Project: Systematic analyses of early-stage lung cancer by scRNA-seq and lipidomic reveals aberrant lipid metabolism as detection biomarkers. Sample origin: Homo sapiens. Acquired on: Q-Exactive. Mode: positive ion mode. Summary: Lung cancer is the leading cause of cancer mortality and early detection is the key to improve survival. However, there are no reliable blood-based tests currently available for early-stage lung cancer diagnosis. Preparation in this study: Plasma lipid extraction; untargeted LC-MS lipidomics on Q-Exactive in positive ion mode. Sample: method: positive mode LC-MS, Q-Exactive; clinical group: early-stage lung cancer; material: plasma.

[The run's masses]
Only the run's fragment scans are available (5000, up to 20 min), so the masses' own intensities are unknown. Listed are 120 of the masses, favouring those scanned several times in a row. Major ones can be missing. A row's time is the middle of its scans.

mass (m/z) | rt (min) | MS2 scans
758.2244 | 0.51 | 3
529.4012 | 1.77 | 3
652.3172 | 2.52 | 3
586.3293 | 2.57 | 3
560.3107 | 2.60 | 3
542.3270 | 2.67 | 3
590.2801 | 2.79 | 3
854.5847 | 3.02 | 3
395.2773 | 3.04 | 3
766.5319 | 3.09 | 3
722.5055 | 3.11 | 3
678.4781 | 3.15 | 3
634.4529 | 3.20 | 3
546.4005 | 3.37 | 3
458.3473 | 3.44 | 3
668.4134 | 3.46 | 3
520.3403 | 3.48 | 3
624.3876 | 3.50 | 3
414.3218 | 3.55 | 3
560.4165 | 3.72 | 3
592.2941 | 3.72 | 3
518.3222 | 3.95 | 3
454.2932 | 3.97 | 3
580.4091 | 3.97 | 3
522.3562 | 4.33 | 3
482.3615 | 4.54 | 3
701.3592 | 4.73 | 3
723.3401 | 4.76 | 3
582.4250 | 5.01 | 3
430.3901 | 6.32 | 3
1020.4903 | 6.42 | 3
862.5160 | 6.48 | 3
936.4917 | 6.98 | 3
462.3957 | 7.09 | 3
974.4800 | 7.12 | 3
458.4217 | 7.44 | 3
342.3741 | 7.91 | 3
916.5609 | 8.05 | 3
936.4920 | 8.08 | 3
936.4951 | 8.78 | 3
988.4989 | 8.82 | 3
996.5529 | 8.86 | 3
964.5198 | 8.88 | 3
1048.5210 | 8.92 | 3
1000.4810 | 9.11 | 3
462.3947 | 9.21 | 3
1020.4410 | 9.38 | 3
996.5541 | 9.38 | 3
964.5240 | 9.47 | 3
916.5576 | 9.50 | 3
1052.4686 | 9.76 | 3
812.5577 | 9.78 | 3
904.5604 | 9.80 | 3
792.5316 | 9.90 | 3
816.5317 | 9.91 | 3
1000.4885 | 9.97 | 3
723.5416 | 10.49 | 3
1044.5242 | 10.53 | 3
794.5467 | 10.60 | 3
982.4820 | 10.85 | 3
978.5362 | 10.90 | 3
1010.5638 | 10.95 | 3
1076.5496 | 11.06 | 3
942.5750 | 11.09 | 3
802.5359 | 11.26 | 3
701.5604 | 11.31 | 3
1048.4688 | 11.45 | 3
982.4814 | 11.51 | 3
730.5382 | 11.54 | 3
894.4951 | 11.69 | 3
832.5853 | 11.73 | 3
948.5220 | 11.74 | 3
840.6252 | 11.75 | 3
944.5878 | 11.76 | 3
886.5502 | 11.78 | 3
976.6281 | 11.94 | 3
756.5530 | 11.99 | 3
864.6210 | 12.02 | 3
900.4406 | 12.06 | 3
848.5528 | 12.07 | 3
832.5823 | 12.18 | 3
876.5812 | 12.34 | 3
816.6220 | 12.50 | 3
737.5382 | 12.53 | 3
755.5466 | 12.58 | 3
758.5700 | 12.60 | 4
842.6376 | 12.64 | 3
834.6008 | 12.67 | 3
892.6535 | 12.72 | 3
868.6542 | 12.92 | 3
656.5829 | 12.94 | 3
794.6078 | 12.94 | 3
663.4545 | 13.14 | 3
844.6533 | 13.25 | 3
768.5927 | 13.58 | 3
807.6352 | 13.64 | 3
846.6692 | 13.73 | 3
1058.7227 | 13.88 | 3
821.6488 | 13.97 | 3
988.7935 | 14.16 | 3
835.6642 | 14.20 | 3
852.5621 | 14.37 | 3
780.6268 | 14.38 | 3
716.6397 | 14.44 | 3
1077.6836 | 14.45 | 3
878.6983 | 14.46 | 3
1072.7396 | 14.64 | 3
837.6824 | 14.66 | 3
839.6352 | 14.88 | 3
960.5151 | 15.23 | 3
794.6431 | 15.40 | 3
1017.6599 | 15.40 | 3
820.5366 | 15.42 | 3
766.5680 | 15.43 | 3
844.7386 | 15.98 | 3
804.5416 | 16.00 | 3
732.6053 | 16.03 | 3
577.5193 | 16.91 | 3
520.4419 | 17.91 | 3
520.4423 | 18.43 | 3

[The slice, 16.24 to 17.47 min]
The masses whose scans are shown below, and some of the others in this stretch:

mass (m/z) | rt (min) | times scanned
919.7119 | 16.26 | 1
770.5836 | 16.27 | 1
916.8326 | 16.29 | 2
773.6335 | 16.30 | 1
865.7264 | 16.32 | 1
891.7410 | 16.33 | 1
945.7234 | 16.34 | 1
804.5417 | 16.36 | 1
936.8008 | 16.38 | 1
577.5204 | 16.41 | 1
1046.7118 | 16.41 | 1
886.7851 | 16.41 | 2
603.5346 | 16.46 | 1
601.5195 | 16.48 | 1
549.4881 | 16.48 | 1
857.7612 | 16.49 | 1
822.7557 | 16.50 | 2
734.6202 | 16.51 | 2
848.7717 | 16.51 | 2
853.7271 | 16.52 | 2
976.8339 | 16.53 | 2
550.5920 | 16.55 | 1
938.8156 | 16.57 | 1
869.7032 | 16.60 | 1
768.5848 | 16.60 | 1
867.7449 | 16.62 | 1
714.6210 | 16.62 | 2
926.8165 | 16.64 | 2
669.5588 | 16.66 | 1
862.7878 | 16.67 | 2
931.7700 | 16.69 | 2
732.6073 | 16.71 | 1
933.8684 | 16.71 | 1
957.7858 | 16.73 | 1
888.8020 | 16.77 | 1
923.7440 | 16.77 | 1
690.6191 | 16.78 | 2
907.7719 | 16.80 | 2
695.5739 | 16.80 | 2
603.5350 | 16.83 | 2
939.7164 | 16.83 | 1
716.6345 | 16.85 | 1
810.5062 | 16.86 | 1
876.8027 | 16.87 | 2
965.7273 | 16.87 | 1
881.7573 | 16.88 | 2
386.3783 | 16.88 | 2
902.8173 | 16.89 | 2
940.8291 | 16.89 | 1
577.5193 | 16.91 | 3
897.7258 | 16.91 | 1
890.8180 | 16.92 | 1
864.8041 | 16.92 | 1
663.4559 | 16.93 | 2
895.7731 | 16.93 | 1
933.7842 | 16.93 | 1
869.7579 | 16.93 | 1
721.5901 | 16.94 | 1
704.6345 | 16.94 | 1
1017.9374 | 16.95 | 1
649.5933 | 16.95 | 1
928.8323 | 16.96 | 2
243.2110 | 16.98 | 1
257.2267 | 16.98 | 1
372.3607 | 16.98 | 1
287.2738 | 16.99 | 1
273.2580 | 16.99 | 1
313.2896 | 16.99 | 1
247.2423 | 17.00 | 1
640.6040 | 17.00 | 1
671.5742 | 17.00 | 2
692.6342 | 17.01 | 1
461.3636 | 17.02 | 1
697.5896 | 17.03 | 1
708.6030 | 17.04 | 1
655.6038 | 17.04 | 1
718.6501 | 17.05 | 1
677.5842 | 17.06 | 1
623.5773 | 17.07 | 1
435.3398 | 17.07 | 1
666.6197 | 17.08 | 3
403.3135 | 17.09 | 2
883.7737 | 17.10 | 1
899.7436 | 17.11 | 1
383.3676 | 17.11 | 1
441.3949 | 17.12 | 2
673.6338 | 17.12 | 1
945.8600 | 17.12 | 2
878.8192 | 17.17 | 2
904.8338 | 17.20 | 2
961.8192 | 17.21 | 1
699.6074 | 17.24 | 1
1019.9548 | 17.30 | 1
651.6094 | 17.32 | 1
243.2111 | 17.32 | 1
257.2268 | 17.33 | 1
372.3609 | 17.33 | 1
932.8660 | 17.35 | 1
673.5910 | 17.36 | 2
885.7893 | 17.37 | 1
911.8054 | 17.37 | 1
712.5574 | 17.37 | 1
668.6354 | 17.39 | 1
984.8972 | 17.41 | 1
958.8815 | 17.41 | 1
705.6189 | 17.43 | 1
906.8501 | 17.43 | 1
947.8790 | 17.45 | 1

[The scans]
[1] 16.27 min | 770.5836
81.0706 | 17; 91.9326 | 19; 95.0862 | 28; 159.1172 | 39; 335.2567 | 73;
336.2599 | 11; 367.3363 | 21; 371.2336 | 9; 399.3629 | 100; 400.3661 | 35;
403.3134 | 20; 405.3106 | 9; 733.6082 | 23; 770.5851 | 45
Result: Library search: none. Formula: undetermined. By mass alone: 159.1172 C12H15+, 95.0862 C7H11+, 81.0706 C6H9+.

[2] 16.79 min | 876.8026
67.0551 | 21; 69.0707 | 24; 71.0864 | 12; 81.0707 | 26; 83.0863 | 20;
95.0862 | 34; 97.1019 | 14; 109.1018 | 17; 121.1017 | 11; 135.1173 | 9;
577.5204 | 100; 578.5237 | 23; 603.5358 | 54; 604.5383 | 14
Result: triacylglycerol; TG 52:2; C55H102O6; [M+NH4]+. Sum composition; the individual chains are not resolved.
Peak assignments:
- 603.5358: C39H71O4+
- 577.5204: C37H69O4+
- 135.1173: C10H15+
- 121.1017: C9H13+
- 109.1018: C8H13+
- 97.1019: C7H13+
- 95.0862: C7H11+
- 83.0863: C6H11+
- 81.0707: C6H9+
- 71.0864: C5H11+
- 69.0707: C5H9+
- 67.0551: C5H7+

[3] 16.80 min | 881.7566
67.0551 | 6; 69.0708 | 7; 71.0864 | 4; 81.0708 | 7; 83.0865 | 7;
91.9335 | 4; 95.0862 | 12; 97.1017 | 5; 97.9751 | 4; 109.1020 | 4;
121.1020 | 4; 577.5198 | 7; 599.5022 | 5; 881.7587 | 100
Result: Comes out with scan 2, and the two masses fit one molecule, C55H102O6, as [M+NH4]+ there and [M+Na]+ here. The ion is then C55H102NaO6+.
Peak assignments:
- 881.7587: C55H102NaO6+ (precursor)
- 599.5022: C37H68NaO4+
- 121.1020: C9H13+
- 109.1020: C8H13+
- 97.1017: C7H13+
- 95.0862: C7H11+
- 83.0865: C6H11+
- 81.0708: C6H9+
- 71.0864: C5H11+
- 69.0708: C5H9+
- 67.0551: C5H7+

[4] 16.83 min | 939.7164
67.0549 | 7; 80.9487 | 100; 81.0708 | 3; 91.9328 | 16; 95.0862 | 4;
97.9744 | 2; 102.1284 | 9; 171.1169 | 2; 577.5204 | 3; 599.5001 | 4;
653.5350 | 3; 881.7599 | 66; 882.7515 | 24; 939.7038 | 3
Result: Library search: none. Formula: undetermined. By mass alone: 102.1284 C6H16N+, 67.0549 C5H7+.

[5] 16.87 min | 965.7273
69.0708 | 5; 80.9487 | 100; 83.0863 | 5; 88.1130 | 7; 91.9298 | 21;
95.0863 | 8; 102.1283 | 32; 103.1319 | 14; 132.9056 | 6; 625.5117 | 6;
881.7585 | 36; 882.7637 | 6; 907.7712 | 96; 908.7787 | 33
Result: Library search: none. Formula: undetermined. By mass alone: 102.1283 C6H16N+, 95.0863 C7H11+, 88.1130 C5H14N+, 83.0863 C6H11+, 69.0708 C5H9+.

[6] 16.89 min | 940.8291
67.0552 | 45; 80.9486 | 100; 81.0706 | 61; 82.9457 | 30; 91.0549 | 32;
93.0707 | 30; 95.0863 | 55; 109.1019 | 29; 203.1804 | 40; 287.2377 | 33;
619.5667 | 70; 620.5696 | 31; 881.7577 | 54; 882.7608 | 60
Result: Best ion formula, uncertain: C60H110NO6+. (p = 0.74).
Peak assignments:
- 882.7608: C56H100NO6+ loss of C4H10
- 619.5667: C40H75O4+
- 287.2377: C20H31O+
- 203.1804: C15H23+
- 109.1019: C8H13+
- 95.0863: C7H11+
- 93.0707: C7H9+
- 91.0549: C7H7+
- 81.0706: C6H9+
- 67.0552: C5H7+

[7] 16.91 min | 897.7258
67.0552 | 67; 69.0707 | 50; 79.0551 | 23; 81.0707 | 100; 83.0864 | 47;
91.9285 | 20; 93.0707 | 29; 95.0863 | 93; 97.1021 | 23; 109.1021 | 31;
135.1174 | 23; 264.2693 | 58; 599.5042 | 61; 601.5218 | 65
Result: Comes out with scan 2, and the two masses fit one molecule, C55H102O6, as [M+NH4]+ there and [M+K]+ here. So this ion is probably C55H102KO6+.
Peak assignments:
- 601.5218: C39H69O4+
- 599.5042: C39H67O4+
- 135.1174: C10H15+
- 109.1021: C8H13+
- 97.1021: C7H13+
- 95.0863: C7H11+
- 93.0707: C7H9+
- 83.0864: C6H11+
- 81.0707: C6H9+
- 79.0551: C6H7+
- 69.0707: C5H9+
- 67.0552: C5H7+

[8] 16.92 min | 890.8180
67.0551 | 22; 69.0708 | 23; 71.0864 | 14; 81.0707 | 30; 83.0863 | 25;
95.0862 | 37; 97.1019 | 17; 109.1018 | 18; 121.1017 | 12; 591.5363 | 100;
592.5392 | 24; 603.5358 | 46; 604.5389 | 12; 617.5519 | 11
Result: [M+NH4]+ of TG 53:2, C56H104O6 (rule-based lipid annotation).
Peak assignments:
- 617.5519: C40H73O4+
- 603.5358: C39H71O4+
- 591.5363: C38H71O4+
- 121.1017: C9H13+
- 109.1018: C8H13+
- 97.1019: C7H13+
- 95.0862: C7H11+
- 83.0863: C6H11+
- 81.0707: C6H9+
- 71.0864: C5H11+
- 69.0708: C5H9+
- 67.0551: C5H7+

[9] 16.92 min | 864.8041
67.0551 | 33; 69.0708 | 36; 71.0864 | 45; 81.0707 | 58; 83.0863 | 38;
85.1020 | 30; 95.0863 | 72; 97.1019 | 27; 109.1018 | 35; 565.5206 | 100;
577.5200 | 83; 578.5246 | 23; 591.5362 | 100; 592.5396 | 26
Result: Lipid: TG 51:1 (C54H102O6, [M+NH4]+). Sum composition; the individual chains are not resolved.
Peak assignments:
- 591.5362: C38H71O4+
- 577.5200: C37H69O4+
- 565.5206: C36H69O4+
- 109.1018: C8H13+
- 97.1019: C7H13+
- 95.0863: C7H11+
- 85.1020: C6H13+
- 83.0863: C6H11+
- 81.0707: C6H9+
- 71.0864: C5H11+
- 69.0708: C5H9+
- 67.0551: C5H7+

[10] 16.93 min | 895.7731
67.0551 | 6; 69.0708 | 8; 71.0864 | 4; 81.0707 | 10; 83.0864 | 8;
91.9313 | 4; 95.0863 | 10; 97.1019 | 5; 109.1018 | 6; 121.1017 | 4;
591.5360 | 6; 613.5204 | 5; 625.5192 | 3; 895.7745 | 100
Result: Elutes with scan 8, and together they fit one molecule, C56H104O6, as [M+NH4]+ there and [M+Na]+ here. So this ion is probably C56H104NaO6+.
Peak assignments:
- 895.7745: C56H104NaO6+ (precursor)
- 625.5192: C39H70NaO4+
- 121.1017: C9H13+
- 109.1018: C8H13+
- 97.1019: C7H13+
- 95.0863: C7H11+
- 83.0864: C6H11+
- 81.0707: C6H9+
- 71.0864: C5H11+
- 69.0708: C5H9+
- 67.0551: C5H7+

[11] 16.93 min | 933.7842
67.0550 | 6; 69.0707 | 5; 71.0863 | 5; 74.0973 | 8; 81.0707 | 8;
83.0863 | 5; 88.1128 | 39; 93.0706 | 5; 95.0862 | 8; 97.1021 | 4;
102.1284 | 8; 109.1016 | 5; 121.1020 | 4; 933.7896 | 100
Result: Best ion formula, uncertain: C59H106NaO6+.

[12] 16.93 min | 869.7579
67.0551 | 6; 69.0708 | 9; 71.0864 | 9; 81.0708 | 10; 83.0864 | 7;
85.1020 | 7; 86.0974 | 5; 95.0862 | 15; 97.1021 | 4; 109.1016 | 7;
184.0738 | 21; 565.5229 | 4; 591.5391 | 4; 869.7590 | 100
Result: Elutes with scan 9, and the two masses fit one molecule, C54H102O6, as [M+NH4]+ there and [M+Na]+ here. From this scan alone: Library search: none. Formula: undetermined. By mass alone: 109.1016 C8H13+, 97.1021 C7H13+, 95.0862 C7H11+, 86.0974 C5H12N+, 85.1020 C6H13+, 83.0864 C6H11+, 81.0708 C6H9+, 71.0864 C5H11+, 69.0708 C5H9+, 67.0551 C5H7+.

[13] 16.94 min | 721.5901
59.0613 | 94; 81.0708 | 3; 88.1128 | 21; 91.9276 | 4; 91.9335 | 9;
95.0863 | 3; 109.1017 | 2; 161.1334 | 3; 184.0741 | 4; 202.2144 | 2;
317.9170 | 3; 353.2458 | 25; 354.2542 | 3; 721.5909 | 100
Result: Best ion formula, uncertain: C49H78NaO2+.

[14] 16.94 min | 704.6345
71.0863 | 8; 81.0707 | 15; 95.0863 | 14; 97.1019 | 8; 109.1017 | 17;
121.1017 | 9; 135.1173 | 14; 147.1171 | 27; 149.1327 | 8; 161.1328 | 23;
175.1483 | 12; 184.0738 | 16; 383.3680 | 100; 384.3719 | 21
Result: Likely formula C48H78O2 ([M+NH4]+, ion C48H82NO2+). (p = 0.99). Likely class: Steroids and steroid derivatives.
Ranked candidates for C48H78O2 [M+NH4]+:
- 0.11 CCCCCC=CCC=CCC=CCCCCCCC(=O)OC1CCC2(C)C(=CCC3C2CCC2(C)C(C(C)C=CC(C)C(C)C)CCC32)C1
- 0.04 CCC=CCC=CCC=CCC=CCCCCCC(=O)OC1CCC2(C)C(=CCC3C2CCC2(C)C(C(C)CCC(CC)C(C)C)CCC32)C1
- 0.85 none of these
Peak assignments:
- 383.3680: C28H47+
- 175.1483: C13H19+
- 161.1328: C12H17+
- 149.1327: C11H17+
- 147.1171: C11H15+
- 135.1173: C10H15+
- 121.1017: C9H13+
- 109.1017: C8H13+
- 97.1019: C7H13+
- 95.0863: C7H11+
- 81.0707: C6H9+
- 71.0863: C5H11+

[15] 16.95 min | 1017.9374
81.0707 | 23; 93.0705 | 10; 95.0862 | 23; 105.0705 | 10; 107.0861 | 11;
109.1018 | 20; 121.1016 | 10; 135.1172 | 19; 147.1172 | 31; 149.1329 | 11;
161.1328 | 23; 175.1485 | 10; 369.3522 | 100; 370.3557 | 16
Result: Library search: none. Formula: undetermined. By mass alone: 161.1328 C12H17+, 149.1329 C11H17+, 147.1172 C11H15+, 135.1172 C10H15+, 121.1016 C9H13+, 109.1018 C8H13+, 107.0861 C8H11+, 105.0705 C8H9+, 95.0862 C7H11+, 93.0705 C7H9+, 81.0707 C6H9+.

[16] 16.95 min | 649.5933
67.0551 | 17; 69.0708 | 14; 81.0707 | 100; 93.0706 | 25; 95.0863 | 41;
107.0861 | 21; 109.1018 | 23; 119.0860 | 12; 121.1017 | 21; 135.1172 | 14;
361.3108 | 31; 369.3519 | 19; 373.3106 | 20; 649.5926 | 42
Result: A weak lead: CE 18:2, C45H76O2, [M+H]+. (p = 0.54).
Peak assignments:
- 649.5926: C45H77O2+ (precursor)
- 373.3106: C25H41O2+
- 369.3519: C27H45+
- 361.3108: C24H41O2+
- 135.1172: C10H15+
- 121.1017: C9H13+
- 119.0860: C9H11+
- 109.1018: C8H13+
- 107.0861: C8H11+
- 95.0863: C7H11+
- 93.0706: C7H9+
- 81.0707: C6H9+
- 69.0708: C5H9+
- 67.0551: C5H7+

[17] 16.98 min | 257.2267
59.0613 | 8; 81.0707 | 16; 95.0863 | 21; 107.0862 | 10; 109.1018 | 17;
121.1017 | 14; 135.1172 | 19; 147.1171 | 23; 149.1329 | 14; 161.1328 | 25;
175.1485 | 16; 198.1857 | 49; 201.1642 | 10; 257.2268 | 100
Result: Ion formula C19H29+; adduct and structure open. (p = 1.00).
Ranked candidates:
- 0.17 Androstane-3,17-diol, CC12CCC3C(CCC4CC(O)CCC43C)C1CCC2O as [M+H-2H2O]+
- 0.09 CC12CCCC1C1CC=C3CC(O)CCC3(C)C1CC2 as [M+H-H2O]+
- 0.09 CC12CCCC=C1CCC1C2CCC2(C)C(O)CCC12 as [M+H-H2O]+
- 0.65 none of these
Peak assignments:
- 257.2268: C19H29+ (precursor)
- 201.1642: C15H21+ loss of C4H8
- 175.1485: C13H19+ loss of C6H10
- 161.1328: C12H17+ loss of C7H12
- 149.1329: C11H17+
- 147.1171: C11H15+
- 135.1172: C10H15+
- 121.1017: C9H13+
- 109.1018: C8H13+
- 107.0862: C8H11+
- 95.0863: C7H11+
- 81.0707: C6H9+

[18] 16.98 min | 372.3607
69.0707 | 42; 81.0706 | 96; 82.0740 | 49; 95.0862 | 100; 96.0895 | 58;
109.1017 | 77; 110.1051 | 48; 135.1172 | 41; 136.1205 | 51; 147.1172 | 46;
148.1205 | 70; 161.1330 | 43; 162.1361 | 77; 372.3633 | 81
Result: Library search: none. Formula: undetermined. By mass alone: 161.1330 C12H17+, 147.1172 C11H15+, 135.1172 C10H15+, 109.1017 C8H13+, 95.0862 C7H11+, 81.0706 C6H9+, 69.0707 C5H9+.

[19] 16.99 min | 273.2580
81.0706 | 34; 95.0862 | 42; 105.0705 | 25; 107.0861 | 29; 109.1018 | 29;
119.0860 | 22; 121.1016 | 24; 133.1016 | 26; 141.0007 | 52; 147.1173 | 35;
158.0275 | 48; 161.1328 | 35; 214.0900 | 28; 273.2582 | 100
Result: Ion formula C20H33+; adduct and structure open. (p = 1.00).
Peak assignments:
- 273.2582: C20H33+ (precursor)
- 161.1328: C12H17+
- 147.1173: C11H15+
- 133.1016: C10H13+
- 121.1016: C9H13+
- 119.0860: C9H11+
- 109.1018: C8H13+
- 107.0861: C8H11+
- 105.0705: C8H9+
- 95.0862: C7H11+
- 81.0706: C6H9+

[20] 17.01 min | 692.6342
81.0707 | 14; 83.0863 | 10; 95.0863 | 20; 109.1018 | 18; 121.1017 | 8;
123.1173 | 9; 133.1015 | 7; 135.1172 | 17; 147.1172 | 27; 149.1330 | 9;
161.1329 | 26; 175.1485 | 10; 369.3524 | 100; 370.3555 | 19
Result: [M+NH4]+ of CE 20:3, C47H78O2 (rule-based lipid annotation). Double-bond position and branching are not determined.
Peak assignments:
- 369.3524: C27H45+
- 175.1485: C13H19+
- 161.1329: C12H17+
- 149.1330: C11H17+
- 147.1172: C11H15+
- 135.1172: C10H15+
- 133.1015: C10H13+
- 123.1173: C9H15+
- 121.1017: C9H13+
- 109.1018: C8H13+
- 95.0863: C7H11+
- 83.0863: C6H11+
- 81.0707: C6H9+

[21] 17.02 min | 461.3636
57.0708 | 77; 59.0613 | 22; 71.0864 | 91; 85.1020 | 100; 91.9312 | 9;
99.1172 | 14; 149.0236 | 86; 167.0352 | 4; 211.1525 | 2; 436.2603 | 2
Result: [M+H]+ of C29H48O4; a weak lead is CC(C)CCCCCCCCOC(=O)c1ccccc1C(=O)OCCCCCCCC(C)C or something close to it. (p = 0.51). Likely class: Benzene and substituted derivatives.
Ranked candidates for C29H48O4 [M+H]+:
- 0.08 CC(C)CCCCCCCCOC(=O)c1ccccc1C(=O)OCCCCCCCC(C)C
- 0.08 1-O-decyl 2-O-undecyl benzene-1,2-dicarboxylate, CCCCCCCCCCCOC(=O)c1ccccc1C(=O)OCCCCCCCCCC
- 0.05 CC(C)CCCCCCCCCCOC(=O)c1ccccc1C(=O)OCCCCCC(C)C
- 0.04 1-O-decyl 2-O-(9-methyldecyl) benzene-1,2-dicarboxylate, CCCCCCCCCCOC(=O)c1ccccc1C(=O)OCCCCCCCCC(C)C
- 0.03 2-O-(8-methylnonyl) 1-O-undecyl benzene-1,2-dicarboxylate, CCCCCCCCCCCOC(=O)c1ccccc1C(=O)OCCCCCCCC(C)C
- 0.72 none of these
Peak assignments:
- 149.0236: C8H5O3+
- 99.1172: C7H15+
- 85.1020: C6H13+
- 71.0864: C5H11+
- 57.0708: C4H9+

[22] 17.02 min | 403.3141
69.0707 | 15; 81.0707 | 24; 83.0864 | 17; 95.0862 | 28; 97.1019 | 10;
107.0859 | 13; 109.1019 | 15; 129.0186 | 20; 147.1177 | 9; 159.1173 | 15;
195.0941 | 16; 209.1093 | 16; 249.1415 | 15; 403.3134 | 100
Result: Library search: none. Formula: undetermined. By mass alone: 159.1173 C12H15+, 147.1177 C11H15+, 109.1019 C8H13+, 107.0859 C8H11+, 97.1019 C7H13+, 95.0862 C7H11+, 83.0864 C6H11+, 81.0707 C6H9+, 69.0707 C5H9+.

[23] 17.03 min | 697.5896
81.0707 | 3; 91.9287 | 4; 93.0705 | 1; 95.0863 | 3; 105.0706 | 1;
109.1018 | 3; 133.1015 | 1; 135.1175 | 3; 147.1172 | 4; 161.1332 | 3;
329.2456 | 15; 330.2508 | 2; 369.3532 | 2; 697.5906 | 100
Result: Comes out with scan 20, and together they fit one molecule, C47H78O2, as [M+NH4]+ there and [M+Na]+ here. A weak lead: CE 20:3, C47H78O2, [M+Na]+. (p = 0.54).
Peak assignments:
- 697.5906: C47H78NaO2+ (precursor)
- 329.2456: C20H34NaO2+
- 161.1332: C12H17+
- 147.1172: C11H15+
- 135.1175: C10H15+
- 133.1015: C10H13+
- 109.1018: C8H13+
- 105.0706: C8H9+
- 95.0863: C7H11+
- 93.0705: C7H9+
- 81.0707: C6H9+

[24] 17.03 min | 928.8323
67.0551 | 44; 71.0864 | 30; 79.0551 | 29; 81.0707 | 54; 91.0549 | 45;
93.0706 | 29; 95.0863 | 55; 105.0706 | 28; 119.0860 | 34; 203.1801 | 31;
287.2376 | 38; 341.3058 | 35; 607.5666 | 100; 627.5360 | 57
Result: Level 3: TG 56:4 | C59H106O6 | [M+NH4]+. Sum composition; the individual chains are not resolved.
Peak assignments:
- 627.5360: C41H71O4+
- 607.5666: C39H75O4+
- 341.3058: C21H41O3+
- 287.2376: C20H31O+
- 203.1801: C15H23+
- 119.0860: C9H11+
- 105.0706: C8H9+
- 95.0863: C7H11+
- 93.0706: C7H9+
- 91.0549: C7H7+
- 81.0707: C6H9+
- 79.0551: C6H7+
- 71.0864: C5H11+
- 67.0551: C5H7+

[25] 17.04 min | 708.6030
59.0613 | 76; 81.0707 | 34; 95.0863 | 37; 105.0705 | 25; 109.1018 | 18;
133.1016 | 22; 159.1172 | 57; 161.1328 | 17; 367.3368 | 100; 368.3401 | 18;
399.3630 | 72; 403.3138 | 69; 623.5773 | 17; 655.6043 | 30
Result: Best ion formula, uncertain: C44H83ClNO3+. (p = 0.86).
Peak assignments:
- 367.3368: C27H43+
- 161.1328: C12H17+
- 159.1172: C12H15+
- 133.1016: C10H13+
- 109.1018: C8H13+
- 105.0705: C8H9+
- 95.0863: C7H11+
- 81.0707: C6H9+

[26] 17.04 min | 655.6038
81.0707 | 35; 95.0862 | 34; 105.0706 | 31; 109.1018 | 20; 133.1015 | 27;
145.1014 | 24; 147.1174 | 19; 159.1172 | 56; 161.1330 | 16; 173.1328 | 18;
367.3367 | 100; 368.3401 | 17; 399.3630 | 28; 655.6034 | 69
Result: Likely formula C44H78O3 ([M+H]+, ion C44H79O3+). (p = 0.88). Likely class: Steroids and steroid derivatives.
Peak assignments:
- 655.6034: C44H79O3+ (precursor)
- 399.3630: C28H47O+
- 367.3367: C27H43+
- 173.1328: C13H17+
- 161.1330: C12H17+
- 159.1172: C12H15+
- 147.1174: C11H15+
- 145.1014: C11H13+
- 133.1015: C10H13+
- 109.1018: C8H13+
- 105.0706: C8H9+
- 95.0862: C7H11+
- 81.0707: C6H9+

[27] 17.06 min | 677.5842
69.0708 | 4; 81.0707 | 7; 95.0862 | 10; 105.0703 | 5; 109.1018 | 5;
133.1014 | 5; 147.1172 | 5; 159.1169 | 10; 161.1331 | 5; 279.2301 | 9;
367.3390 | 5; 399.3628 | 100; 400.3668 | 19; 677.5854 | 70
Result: Comes out with scan 26, and together they fit one molecule, C44H78O3, as [M+H]+ there and [M+Na]+ here. That would make the ion C44H78NaO3+.
Peak assignments:
- 677.5854: C44H78NaO3+ (precursor)
- 367.3390: C27H43+
- 279.2301: C16H32NaO2+
- 161.1331: C12H17+
- 159.1169: C12H15+
- 147.1172: C11H15+
- 133.1014: C10H13+
- 109.1018: C8H13+
- 105.0703: C8H9+
- 95.0862: C7H11+
- 81.0707: C6H9+
- 69.0708: C5H9+

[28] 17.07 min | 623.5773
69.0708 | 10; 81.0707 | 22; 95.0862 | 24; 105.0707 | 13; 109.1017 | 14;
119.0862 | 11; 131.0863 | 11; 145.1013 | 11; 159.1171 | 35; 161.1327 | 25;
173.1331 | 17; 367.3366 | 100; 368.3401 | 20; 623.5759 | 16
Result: Best ion formula, uncertain: C43H75O2+. (p = 0.76). Likely class: Steroids and steroid derivatives.
Ranked candidates:
- 0.17 CCCCCCCCCCCCCCCC(=O)OC1CCC2(C)C(=CC=C3C2CCC2(C)C3CCC2C(C)CCCC(C)C)C1 as [M+H]+
- 0.04 CCCCCCCCCCCCCCCC(=O)OC1CCC2(C)C3CCC4(C)C(C(C)CCCC(C)C)CCC4C3CC3OC32C1 as [M+H-H2O]+
- 0.79 none of these
Peak assignments:
- 623.5759: C43H75O2+ (precursor)
- 367.3366: C27H43+
- 173.1331: C13H17+
- 161.1327: C12H17+
- 159.1171: C12H15+
- 145.1013: C11H13+
- 131.0863: C10H11+
- 119.0862: C9H11+
- 109.1017: C8H13+
- 105.0707: C8H9+
- 95.0862: C7H11+
- 81.0707: C6H9+
- 69.0708: C5H9+

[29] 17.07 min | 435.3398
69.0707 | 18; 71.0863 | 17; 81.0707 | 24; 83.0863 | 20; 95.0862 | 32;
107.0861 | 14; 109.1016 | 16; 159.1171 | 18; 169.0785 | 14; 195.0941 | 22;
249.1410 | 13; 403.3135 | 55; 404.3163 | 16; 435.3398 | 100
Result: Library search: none. Formula: undetermined. Losses from the precursor: CH4O to 403.3135. By mass alone: 159.1171 C12H15+, 109.1016 C8H13+, 107.0861 C8H11+, 95.0862 C7H11+, 83.0863 C6H11+, 81.0707 C6H9+, 71.0863 C5H11+, 69.0707 C5H9+.

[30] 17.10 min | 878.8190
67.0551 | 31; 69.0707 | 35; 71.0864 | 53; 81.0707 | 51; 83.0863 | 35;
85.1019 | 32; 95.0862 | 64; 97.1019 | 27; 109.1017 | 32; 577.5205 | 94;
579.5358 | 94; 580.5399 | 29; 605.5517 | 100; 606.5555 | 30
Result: Lipid: TG 52:1 (C55H104O6, [M+NH4]+).
Peak assignments:
- 605.5517: C39H73O4+
- 579.5358: C37H71O4+
- 577.5205: C37H69O4+
- 109.1017: C8H13+
- 97.1019: C7H13+
- 95.0862: C7H11+
- 85.1019: C6H13+
- 83.0863: C6H11+
- 81.0707: C6H9+
- 71.0864: C5H11+
- 69.0707: C5H9+
- 67.0551: C5H7+

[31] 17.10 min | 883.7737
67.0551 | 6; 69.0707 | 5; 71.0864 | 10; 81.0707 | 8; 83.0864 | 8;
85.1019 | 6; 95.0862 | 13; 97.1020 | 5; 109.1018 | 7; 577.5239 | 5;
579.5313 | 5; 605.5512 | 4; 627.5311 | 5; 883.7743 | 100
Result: Elutes with scan 30, and together they fit one molecule, C55H104O6, as [M+NH4]+ there and [M+Na]+ here. That would make the ion C55H104NaO6+.
Peak assignments:
- 883.7743: C55H104NaO6+ (precursor)
- 577.5239: C37H69O4+
- 109.1018: C8H13+
- 97.1020: C7H13+
- 95.0862: C7H11+
- 85.1019: C6H13+
- 83.0864: C6H11+
- 81.0707: C6H9+
- 71.0864: C5H11+
- 69.0707: C5H9+
- 67.0551: C5H7+

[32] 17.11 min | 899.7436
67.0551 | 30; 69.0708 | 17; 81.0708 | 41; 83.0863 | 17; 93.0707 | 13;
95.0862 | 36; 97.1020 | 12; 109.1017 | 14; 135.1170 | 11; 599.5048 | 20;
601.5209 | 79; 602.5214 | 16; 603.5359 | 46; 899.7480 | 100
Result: Comes out with scan 30, and together they fit one molecule, C55H104O6, as [M+NH4]+ there and [M+K]+ here. That would make the ion C55H104KO6+.
Peak assignments:
- 899.7480: C55H104KO6+ (precursor)
- 603.5359: C39H71O4+
- 601.5209: C39H69O4+
- 135.1170: C10H15+
- 109.1017: C8H13+
- 97.1020: C7H13+
- 95.0862: C7H11+
- 93.0707: C7H9+
- 83.0863: C6H11+
- 81.0708: C6H9+
- 69.0708: C5H9+
- 67.0551: C5H7+

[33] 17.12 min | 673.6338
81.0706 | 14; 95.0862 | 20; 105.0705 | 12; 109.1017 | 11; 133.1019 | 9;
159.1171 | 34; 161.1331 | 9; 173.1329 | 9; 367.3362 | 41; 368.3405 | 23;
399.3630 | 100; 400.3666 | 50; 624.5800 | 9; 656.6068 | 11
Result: Likely formula C44H78O3 ([M+NH4]+, ion C44H82NO3+). The selected precursor is its M+1 isotope peak. (p = 0.84)

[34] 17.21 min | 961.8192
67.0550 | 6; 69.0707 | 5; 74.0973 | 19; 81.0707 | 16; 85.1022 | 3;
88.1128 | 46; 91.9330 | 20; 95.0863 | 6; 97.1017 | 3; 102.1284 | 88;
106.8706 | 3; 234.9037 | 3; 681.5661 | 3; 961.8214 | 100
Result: Ion formula C61H110NaO6+; adduct and structure open. This ion alone may not settle the call. Much of the strong signal is not assigned to this ion.

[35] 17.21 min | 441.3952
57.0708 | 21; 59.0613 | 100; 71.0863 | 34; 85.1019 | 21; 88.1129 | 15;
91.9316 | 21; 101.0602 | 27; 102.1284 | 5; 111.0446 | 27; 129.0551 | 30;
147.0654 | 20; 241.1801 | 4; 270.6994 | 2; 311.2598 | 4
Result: Likely formula C27H52O4 ([M+H]+, ion C27H53O4+). (p = 0.90). Likely class: Fatty Acyls.
Ranked candidates for C27H52O4 [M+H]+:
- 0.14 CCCCCCCCCCCCCOC(=O)CCCCC(=O)OCCCCCCCC (in silico)
- 0.86 none of these
Peak assignments:
- 147.0654: C6H11O4+
- 129.0551: C6H9O3+
- 111.0446: C6H7O2+
- 101.0602: C5H9O2+
- 85.1019: C6H13+
- 71.0863: C5H11+
- 57.0708: C4H9+

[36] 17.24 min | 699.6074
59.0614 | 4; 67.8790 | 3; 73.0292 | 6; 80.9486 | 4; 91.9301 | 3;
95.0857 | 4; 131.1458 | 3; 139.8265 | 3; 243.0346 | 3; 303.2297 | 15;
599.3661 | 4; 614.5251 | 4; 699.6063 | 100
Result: Ion formula C47H80NaO2+; adduct and structure open. A better scan would help confirm this.

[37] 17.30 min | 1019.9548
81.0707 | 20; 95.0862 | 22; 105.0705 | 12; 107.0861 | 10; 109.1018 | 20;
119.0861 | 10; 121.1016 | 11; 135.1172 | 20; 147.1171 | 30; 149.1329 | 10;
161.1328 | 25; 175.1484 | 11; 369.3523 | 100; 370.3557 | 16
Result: [M+H]+ of C72H122O2; a weak lead is CC(C)CCCC(C)C1CCC2C3CC=C4CC(CCCCCCCCC=CCCCCCCCC(=O)OC5CCC6(C)C(=CCC7C6CCC6(C)C(C(C)CCCC(C)C)CCC76)C5)CCC4(C)C3CCC12C or something close to it. A better scan would help confirm this. (p = 0.59).
Peak assignments:
- 369.3523: C27H45+
- 175.1484: C13H19+
- 161.1328: C12H17+
- 149.1329: C11H17+
- 147.1171: C11H15+
- 135.1172: C10H15+
- 121.1016: C9H13+
- 119.0861: C9H11+
- 109.1018: C8H13+
- 107.0861: C8H11+
- 105.0705: C8H9+
- 95.0862: C7H11+
- 81.0707: C6H9+

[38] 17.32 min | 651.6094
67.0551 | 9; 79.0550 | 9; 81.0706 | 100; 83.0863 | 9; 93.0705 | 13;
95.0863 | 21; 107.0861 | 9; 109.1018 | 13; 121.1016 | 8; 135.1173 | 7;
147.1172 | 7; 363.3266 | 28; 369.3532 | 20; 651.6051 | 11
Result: A weak lead: CE 18:1, C45H78O2, [M+H]+. (p = 0.59).
Peak assignments:
- 651.6051: C45H79O2+ (precursor)
- 369.3532: C27H45+
- 363.3266: C24H43O2+
- 147.1172: C11H15+
- 135.1173: C10H15+
- 121.1016: C9H13+
- 109.1018: C8H13+
- 107.0861: C8H11+
- 95.0863: C7H11+
- 93.0705: C7H9+
- 83.0863: C6H11+
- 81.0706: C6H9+
- 79.0550: C6H7+
- 67.0551: C5H7+

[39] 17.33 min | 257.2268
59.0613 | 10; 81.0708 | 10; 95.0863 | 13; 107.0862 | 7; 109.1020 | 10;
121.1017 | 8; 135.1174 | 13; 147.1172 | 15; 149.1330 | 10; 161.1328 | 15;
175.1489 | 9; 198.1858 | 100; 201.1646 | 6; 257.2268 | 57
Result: Ion formula C19H29+; adduct and structure open.

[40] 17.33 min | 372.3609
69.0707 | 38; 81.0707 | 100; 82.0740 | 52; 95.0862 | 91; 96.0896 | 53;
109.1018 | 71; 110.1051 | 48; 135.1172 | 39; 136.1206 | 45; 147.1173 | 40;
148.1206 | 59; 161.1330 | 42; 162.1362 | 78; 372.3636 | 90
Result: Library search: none. Formula: undetermined. By mass alone: 161.1330 C12H17+, 147.1173 C11H15+, 135.1172 C10H15+, 109.1018 C8H13+, 95.0862 C7H11+, 81.0707 C6H9+, 69.0707 C5H9+.

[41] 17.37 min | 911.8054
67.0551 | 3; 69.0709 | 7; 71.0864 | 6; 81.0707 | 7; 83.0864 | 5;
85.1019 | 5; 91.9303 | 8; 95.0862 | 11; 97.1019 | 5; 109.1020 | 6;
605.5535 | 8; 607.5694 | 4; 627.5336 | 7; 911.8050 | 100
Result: Likely formula C57H108O6 ([M+Na]+, ion C57H108NaO6+). (p = 0.78). Likely class: Glycerolipids.
Peak assignments:
- 911.8050: C57H108NaO6+ (precursor)
- 627.5336: C39H72NaO4+
- 109.1020: C8H13+
- 97.1019: C7H13+
- 95.0862: C7H11+
- 85.1019: C6H13+
- 83.0864: C6H11+
- 81.0707: C6H9+
- 71.0864: C5H11+
- 69.0709: C5H9+
- 67.0551: C5H7+

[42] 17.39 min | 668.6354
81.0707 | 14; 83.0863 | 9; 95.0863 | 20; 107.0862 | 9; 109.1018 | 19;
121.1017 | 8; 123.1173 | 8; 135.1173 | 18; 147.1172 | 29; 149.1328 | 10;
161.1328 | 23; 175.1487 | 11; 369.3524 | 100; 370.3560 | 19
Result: Elutes with scan 38, and the two masses fit one molecule, C45H78O2, as [M+H]+ there and [M+NH4]+ here. [M+NH4]+ of CE 18:1, C45H78O2 (rule-based lipid annotation). Double-bond position and branching are not determined.
Peak assignments:
- 369.3524: C27H45+
- 175.1487: C13H19+
- 161.1328: C12H17+
- 149.1328: C11H17+
- 147.1172: C11H15+
- 135.1173: C10H15+
- 123.1173: C9H15+
- 121.1017: C9H13+
- 109.1018: C8H13+
- 107.0862: C8H11+
- 95.0863: C7H11+
- 83.0863: C6H11+
- 81.0707: C6H9+

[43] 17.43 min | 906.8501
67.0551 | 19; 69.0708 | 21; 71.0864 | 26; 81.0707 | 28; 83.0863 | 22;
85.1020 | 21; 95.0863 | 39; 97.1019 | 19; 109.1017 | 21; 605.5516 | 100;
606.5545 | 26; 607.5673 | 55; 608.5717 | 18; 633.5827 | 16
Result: Comes out with scan 41, and together they fit one molecule, C57H108O6, as [M+Na]+ there and [M+NH4]+ here. Lipid: TG 54:1 (C57H108O6, [M+NH4]+). Only the total of carbons and double bonds is known.
Peak assignments:
- 633.5827: C41H77O4+
- 607.5673: C39H75O4+
- 605.5516: C39H73O4+
- 109.1017: C8H13+
- 97.1019: C7H13+
- 95.0863: C7H11+
- 85.1020: C6H13+
- 83.0863: C6H11+
- 81.0707: C6H9+
- 71.0864: C5H11+
- 69.0708: C5H9+
- 67.0551: C5H7+

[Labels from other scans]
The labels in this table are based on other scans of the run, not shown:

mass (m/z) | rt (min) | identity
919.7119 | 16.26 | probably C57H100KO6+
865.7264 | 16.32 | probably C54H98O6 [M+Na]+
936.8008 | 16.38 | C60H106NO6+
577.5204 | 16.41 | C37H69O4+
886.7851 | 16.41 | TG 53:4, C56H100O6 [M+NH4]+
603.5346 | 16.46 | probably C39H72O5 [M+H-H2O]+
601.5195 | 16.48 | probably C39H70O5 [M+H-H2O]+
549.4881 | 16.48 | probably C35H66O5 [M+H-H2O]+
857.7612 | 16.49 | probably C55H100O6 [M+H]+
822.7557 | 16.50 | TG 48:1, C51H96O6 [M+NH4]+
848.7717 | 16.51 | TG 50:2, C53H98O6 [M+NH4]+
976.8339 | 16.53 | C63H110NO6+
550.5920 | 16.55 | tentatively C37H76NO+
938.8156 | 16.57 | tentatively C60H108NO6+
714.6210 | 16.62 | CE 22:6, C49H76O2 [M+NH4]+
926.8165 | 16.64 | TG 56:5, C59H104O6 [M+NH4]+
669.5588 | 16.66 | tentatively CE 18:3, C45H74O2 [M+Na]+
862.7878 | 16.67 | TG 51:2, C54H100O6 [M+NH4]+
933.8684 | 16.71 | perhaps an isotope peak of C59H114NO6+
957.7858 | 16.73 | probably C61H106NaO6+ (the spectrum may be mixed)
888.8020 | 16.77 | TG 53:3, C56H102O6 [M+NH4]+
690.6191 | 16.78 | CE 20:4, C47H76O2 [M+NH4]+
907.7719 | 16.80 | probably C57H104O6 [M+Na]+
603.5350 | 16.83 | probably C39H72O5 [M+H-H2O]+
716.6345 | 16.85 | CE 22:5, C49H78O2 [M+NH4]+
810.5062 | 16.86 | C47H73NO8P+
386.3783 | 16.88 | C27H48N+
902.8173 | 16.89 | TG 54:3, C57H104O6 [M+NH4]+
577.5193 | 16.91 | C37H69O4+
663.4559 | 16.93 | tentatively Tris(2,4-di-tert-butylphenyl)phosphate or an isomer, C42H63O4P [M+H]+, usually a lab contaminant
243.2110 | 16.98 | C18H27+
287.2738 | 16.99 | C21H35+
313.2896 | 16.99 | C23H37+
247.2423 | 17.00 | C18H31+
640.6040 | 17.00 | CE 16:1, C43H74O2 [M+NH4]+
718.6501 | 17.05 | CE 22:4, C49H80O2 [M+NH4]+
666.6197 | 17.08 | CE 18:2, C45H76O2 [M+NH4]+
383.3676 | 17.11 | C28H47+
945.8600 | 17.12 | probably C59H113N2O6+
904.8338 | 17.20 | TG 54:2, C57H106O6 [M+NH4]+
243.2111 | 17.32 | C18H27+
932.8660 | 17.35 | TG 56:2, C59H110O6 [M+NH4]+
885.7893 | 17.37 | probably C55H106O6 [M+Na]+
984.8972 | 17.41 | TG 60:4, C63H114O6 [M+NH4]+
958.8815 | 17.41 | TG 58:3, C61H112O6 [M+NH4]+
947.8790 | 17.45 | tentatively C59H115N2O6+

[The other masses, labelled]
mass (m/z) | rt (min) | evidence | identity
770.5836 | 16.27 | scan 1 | no label
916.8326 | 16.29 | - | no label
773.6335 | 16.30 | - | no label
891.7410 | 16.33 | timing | probably [M+Na]+ of the molecule that gives 886.7851 (TG 53:4)
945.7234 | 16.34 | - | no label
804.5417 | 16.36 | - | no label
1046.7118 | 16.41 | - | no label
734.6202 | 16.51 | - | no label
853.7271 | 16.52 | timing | probably [M+Na]+ of the molecule that gives 848.7717 (TG 50:2)
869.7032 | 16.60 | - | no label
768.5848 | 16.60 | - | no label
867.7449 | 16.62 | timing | probably [M+Na]+ of the molecule that gives 862.7878 (TG 51:2)
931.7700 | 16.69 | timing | probably [M+Na]+ of the molecule that gives 926.8165 (TG 56:5)
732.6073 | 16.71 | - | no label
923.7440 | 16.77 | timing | probably [M+K]+ of the molecule that gives 907.7719 (C57H104O6)
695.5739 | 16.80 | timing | probably [M+Na]+ of the molecule that gives 690.6191 (CE 20:4)
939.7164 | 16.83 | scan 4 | no label
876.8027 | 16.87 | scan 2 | TG 52:2, C55H102O6 [M+NH4]+
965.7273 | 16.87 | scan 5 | no label
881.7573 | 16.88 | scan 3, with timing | probably [M+Na]+ of the molecule that gives 876.8027 (TG 52:2)
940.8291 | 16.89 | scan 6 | tentatively C60H110NO6+
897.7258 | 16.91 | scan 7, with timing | probably [M+K]+ of the molecule that gives 876.8027 (TG 52:2)
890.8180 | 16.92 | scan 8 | TG 53:2, C56H104O6 [M+NH4]+
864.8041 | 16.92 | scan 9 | TG 51:1, C54H102O6 [M+NH4]+
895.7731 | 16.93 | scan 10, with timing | probably [M+Na]+ of the molecule that gives 890.8180 (TG 53:2)
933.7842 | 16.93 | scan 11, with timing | probably [M+Na]+ of the molecule that gives 928.8323 (TG 56:4)
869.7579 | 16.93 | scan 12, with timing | probably [M+Na]+ of the molecule that gives 864.8041 (TG 51:1)
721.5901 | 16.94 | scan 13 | tentatively C49H78NaO2+
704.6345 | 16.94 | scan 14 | probably C48H78O2 [M+NH4]+
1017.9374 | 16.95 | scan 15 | no label
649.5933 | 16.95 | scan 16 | tentatively CE 18:2, C45H76O2 [M+H]+
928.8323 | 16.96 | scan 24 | TG 56:4, C59H106O6 [M+NH4]+
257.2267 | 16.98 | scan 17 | C19H29+
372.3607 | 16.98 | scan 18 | no label
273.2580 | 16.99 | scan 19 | C20H33+
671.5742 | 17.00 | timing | probably [M+Na]+ of the molecule that gives 666.6197 (CE 18:2)
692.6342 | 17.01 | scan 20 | CE 20:3, C47H78O2 [M+NH4]+
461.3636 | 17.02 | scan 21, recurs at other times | tentatively CC(C)CCCCCCCCOC(=O)c1ccccc1C(=O)OCCCCCCCC(C)C or an isomer, C29H48O4 [M+H]+, usually a lab contaminant (perhaps background, or a peak's tail)
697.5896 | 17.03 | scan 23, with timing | probably [M+Na]+ of the molecule that gives 692.6342 (CE 20:3)
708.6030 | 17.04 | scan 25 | tentatively C44H83ClNO3+
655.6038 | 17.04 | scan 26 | probably C44H78O3 [M+H]+
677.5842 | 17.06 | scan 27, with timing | probably [M+Na]+ of the molecule that gives 655.6038 (C44H78O3)
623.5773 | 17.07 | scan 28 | tentatively C43H75O2+
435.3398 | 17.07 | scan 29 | no label
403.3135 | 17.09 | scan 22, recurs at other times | no label (perhaps background, or a peak's tail)
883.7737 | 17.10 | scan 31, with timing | probably [M+Na]+ of the molecule that gives 878.8192 (TG 52:1)
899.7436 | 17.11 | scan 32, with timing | probably [M+K]+ of the molecule that gives 878.8192 (TG 52:1)
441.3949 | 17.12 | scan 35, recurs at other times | probably C27H52O4 [M+H]+ (perhaps background, or a peak's tail)
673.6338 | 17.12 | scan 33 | perhaps an isotope peak of C44H82NO3+
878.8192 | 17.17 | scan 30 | TG 52:1, C55H104O6 [M+NH4]+
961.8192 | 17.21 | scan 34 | probably C61H110NaO6+ (the spectrum may be mixed)
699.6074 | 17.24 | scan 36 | probably C47H80NaO2+
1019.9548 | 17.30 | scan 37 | tentatively CC(C)CCCC(C)C1CCC2C3CC=C4CC(CCCCCCCCC=CCCCCCCCC(=O)OC5CCC6(C)C(=CCC7C6CCC6(C)C(C(C)CCCC(C)C)CCC76)C5)CCC4(C)C3CCC12C or an isomer, C72H122O2 [M+H]+
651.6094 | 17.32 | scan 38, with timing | probably [M+H]+ of the molecule that gives 668.6354 (CE 18:1)
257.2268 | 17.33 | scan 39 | probably C19H29+
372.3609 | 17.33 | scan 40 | no label
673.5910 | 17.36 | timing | probably [M+Na]+ of the molecule that gives 668.6354 (CE 18:1)
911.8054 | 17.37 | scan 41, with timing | probably [M+Na]+ of the molecule that gives 906.8501 (TG 54:1)
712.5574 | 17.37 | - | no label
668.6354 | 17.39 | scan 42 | CE 18:1, C45H78O2 [M+NH4]+
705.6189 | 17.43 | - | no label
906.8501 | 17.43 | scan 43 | TG 54:1, C57H108O6 [M+NH4]+

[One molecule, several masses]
- At 16.41 min, 2 masses probably come from one molecule, TG 53:4 (C56H100O6): 886.7851 [M+NH4]+ and 891.7410 [M+Na]+.
- At 16.51 min, 2 masses probably come from one molecule, TG 50:2 (C53H98O6): 848.7717 [M+NH4]+ and 853.7271 [M+Na]+.
- At 16.64 min, 2 masses probably come from one molecule, TG 56:5 (C59H104O6): 926.8165 [M+NH4]+ and 931.7700 [M+Na]+.
- At 16.67 min, 2 masses probably come from one molecule, TG 51:2 (C54H100O6): 862.7878 [M+NH4]+ and 867.7449 [M+Na]+.
- At 16.78 min, 2 masses probably come from one molecule, CE 20:4 (C47H76O2): 690.6191 [M+NH4]+ and 695.5739 [M+Na]+.
- At 16.80 min, 2 masses probably come from one molecule, C57H104O6: 907.7719 [M+Na]+ and 923.7440 [M+K]+.
- At 16.87 min, 3 masses probably come from one molecule, TG 52:2 (C55H102O6): 876.8027 [M+NH4]+, 881.7573 [M+Na]+ and 897.7258 [M+K]+.
- At 16.92 min, 2 masses probably come from one molecule, TG 53:2 (C56H104O6): 890.8180 [M+NH4]+ and 895.7731 [M+Na]+.
- At 16.92 min, 2 masses probably come from one molecule, TG 51:1 (C54H102O6): 864.8041 [M+NH4]+ and 869.7579 [M+Na]+.
- At 16.96 min, 2 masses probably come from one molecule, TG 56:4 (C59H106O6): 928.8323 [M+NH4]+ and 933.7842 [M+Na]+.
- At 17.01 min, 2 masses probably come from one molecule, CE 20:3 (C47H78O2): 692.6342 [M+NH4]+ and 697.5896 [M+Na]+.
- At 17.04 min, 2 masses probably come from one molecule, C44H78O3: 655.6038 [M+H]+ and 677.5842 [M+Na]+.
- At 17.08 min, 2 masses probably come from one molecule, CE 18:2 (C45H76O2): 666.6197 [M+NH4]+ and 671.5742 [M+Na]+.
- At 17.17 min, 3 masses probably come from one molecule, TG 52:1 (C55H104O6): 878.8192 [M+NH4]+, 883.7737 [M+Na]+ and 899.7436 [M+K]+.
- At 17.39 min, 3 masses probably come from one molecule, CE 18:1 (C45H78O2): 668.6354 [M+NH4]+, 651.6094 [M+H]+ and 673.5910 [M+Na]+.
- At 17.43 min, 2 masses probably come from one molecule, TG 54:1 (C57H108O6): 906.8501 [M+NH4]+ and 911.8054 [M+Na]+.